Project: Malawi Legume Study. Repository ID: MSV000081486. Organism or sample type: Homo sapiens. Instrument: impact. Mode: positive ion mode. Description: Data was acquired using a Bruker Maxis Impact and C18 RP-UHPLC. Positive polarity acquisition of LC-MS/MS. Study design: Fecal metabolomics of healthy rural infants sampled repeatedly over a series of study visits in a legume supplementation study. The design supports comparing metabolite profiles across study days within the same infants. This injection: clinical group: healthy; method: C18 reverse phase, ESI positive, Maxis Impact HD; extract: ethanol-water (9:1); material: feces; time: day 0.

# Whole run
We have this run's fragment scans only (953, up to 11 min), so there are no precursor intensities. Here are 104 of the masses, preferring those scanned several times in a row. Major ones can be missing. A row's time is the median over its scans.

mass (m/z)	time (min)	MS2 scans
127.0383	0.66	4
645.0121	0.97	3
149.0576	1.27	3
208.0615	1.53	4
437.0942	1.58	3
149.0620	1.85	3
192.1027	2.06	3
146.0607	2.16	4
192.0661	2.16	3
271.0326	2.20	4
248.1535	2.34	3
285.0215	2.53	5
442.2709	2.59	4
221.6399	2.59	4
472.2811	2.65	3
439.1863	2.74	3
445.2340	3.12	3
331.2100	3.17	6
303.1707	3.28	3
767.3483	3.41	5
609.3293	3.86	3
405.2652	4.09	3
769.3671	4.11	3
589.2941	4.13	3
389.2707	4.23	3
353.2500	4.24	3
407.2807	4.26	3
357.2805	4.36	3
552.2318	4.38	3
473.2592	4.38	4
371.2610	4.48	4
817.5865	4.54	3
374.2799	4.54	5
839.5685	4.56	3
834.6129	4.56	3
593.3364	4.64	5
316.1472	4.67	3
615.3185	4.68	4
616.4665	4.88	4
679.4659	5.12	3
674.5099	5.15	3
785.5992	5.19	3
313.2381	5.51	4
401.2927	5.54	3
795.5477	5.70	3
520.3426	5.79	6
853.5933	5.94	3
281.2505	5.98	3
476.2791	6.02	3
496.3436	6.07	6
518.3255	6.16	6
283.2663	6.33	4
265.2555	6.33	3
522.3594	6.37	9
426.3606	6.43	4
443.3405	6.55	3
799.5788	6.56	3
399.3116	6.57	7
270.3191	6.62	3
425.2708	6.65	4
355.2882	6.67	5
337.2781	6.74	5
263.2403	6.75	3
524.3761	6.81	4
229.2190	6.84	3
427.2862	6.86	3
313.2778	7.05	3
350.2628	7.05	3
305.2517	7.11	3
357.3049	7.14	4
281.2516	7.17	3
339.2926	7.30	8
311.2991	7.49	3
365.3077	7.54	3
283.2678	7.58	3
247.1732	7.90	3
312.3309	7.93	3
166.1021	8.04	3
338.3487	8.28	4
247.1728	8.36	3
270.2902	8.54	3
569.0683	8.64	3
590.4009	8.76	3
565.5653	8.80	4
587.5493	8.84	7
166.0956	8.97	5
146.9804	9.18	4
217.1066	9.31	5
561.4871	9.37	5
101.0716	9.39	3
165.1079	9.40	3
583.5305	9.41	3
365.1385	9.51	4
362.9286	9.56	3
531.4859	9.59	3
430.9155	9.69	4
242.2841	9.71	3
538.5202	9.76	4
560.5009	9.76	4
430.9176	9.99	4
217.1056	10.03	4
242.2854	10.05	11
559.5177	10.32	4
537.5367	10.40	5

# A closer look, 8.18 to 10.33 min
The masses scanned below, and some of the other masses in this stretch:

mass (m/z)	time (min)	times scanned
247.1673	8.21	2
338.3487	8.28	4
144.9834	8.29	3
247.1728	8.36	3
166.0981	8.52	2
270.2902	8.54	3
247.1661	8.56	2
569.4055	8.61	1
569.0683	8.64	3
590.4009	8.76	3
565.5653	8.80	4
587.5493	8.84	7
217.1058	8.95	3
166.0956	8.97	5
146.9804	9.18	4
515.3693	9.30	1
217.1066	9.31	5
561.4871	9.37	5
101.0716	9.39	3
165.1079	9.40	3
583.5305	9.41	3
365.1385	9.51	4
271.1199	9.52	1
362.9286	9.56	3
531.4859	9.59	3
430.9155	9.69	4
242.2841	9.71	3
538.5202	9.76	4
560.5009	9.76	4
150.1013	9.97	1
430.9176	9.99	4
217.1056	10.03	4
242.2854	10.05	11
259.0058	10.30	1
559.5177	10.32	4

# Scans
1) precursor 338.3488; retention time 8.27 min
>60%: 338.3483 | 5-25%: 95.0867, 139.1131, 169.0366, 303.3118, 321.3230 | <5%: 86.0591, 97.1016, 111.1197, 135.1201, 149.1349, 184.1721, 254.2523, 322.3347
Precursor loses NH3 to 321.3230, H2O + NH3 to 303.3118. Fragments with one fitting formula: 97.1016 C7H13+, 95.0867 C7H11+, 86.0591 C4H8NO+. Formula: undetermined. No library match.

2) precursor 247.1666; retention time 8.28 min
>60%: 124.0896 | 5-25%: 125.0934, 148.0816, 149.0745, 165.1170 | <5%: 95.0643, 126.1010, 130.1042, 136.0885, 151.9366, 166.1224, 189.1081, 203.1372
Best ion formula, uncertain: C12H19N6+. This scan alone may not settle the call. Some main peaks are unassigned, so the spectrum may be mixed.

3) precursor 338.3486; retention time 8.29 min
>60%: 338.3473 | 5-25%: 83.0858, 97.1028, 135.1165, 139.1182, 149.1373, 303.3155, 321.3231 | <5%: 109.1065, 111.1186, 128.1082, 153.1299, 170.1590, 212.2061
Precursor loses NH3 to 321.3231. Fragments with one fitting formula: 135.1165 C10H15+, 128.1082 C7H14NO+, 83.0858 C6H11+. Formula: undetermined. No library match.

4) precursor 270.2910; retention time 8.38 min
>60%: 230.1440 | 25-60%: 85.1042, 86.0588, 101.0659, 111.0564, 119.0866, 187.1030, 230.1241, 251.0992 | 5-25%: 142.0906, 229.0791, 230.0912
Formula: undetermined. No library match.

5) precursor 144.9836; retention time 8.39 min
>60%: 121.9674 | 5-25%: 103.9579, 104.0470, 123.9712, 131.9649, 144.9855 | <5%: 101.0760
Best ion formula, uncertain: C5H2N2NaS+. This scan alone may not settle the call. Some main peaks are unassigned, so the spectrum may be mixed.

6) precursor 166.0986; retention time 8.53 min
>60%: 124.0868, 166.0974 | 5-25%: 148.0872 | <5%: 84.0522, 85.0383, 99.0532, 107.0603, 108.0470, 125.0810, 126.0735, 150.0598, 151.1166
Precursor loses C2H2O to 124.0868. Peaks explained: 148.0872 C8H10N3+, 124.0868 C6H10N3+. C8H12N3O+; most likely C8H11N3O as [M+H]+. No structure assigned. Estimated probability 0.83.
Ranked candidates for C8H11N3O [M+H]+: N-(2,4-diaminophenyl)acetamide, CC(=O)Nc1ccc(N)cc1N, p=0.06; CC(=O)Nc1ccc(C)c(N)n1 (in silico), p=0.05; CC(=O)Nc1nc(N)ccc1C (in silico), p=0.04; CC(=O)Nc1cc(C)cc(N)n1 (in silico), p=0.04; something else, p=0.81

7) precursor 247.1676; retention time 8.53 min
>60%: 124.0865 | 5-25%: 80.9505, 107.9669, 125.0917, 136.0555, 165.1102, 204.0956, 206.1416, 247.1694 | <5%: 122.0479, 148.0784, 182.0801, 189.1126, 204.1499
The ion is C12H19N6+. This scan alone may not settle the call. Estimated probability 0.96.

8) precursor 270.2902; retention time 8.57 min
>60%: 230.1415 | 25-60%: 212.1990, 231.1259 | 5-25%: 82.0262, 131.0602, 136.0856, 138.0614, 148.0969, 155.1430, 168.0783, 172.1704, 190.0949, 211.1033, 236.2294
Formula: undetermined. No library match.

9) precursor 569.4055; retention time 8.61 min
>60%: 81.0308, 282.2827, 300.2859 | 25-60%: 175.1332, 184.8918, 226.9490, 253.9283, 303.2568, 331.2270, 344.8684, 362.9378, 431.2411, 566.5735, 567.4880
Formula: undetermined. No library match.

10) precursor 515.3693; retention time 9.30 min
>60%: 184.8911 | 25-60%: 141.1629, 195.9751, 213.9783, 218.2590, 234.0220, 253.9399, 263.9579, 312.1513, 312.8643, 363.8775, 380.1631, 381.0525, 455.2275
Fragments with one fitting formula: 141.1629 C10H21+. Formula: undetermined. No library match.

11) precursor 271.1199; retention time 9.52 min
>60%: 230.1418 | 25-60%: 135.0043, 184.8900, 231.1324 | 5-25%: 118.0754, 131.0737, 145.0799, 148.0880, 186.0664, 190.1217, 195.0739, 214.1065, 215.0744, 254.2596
Formula: undetermined. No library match.

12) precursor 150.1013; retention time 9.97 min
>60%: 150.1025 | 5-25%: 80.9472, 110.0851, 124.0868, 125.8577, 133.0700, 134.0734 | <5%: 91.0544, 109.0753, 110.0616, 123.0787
Best ion formula, uncertain: C8H12N3+. This scan alone may not settle the call.

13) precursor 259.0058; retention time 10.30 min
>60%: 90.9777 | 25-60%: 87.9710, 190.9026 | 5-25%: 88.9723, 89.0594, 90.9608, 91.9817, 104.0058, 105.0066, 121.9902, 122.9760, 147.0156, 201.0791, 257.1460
Formula: undetermined. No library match.

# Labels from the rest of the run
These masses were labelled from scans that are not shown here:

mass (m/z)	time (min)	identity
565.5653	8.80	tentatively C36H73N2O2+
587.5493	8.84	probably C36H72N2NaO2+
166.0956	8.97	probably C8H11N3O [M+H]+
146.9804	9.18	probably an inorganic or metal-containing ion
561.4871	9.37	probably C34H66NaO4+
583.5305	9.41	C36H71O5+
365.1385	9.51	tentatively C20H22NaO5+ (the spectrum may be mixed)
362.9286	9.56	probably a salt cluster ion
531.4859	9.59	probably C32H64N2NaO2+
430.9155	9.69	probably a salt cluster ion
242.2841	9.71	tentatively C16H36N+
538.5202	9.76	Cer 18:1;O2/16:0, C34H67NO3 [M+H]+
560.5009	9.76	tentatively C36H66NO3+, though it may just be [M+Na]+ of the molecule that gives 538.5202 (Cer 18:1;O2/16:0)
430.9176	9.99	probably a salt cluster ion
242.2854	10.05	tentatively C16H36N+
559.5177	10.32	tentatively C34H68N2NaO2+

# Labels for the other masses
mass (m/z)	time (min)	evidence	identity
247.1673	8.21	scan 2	tentatively C12H19N6+ (the spectrum may be mixed)
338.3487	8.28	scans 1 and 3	not assigned
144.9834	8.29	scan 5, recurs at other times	tentatively C5H2N2NaS+ (the spectrum may be mixed) (perhaps background, or a peak's tail)
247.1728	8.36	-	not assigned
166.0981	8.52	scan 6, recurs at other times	probably C8H11N3O [M+H]+ (perhaps background, or a peak's tail)
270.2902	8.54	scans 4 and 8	not assigned
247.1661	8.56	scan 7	probably C12H19N6+
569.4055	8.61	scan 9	not assigned
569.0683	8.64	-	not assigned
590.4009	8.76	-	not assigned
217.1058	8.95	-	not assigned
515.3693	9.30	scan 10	not assigned
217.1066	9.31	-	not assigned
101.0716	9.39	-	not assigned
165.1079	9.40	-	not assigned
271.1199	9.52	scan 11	not assigned
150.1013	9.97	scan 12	tentatively C8H12N3+
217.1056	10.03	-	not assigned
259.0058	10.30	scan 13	not assigned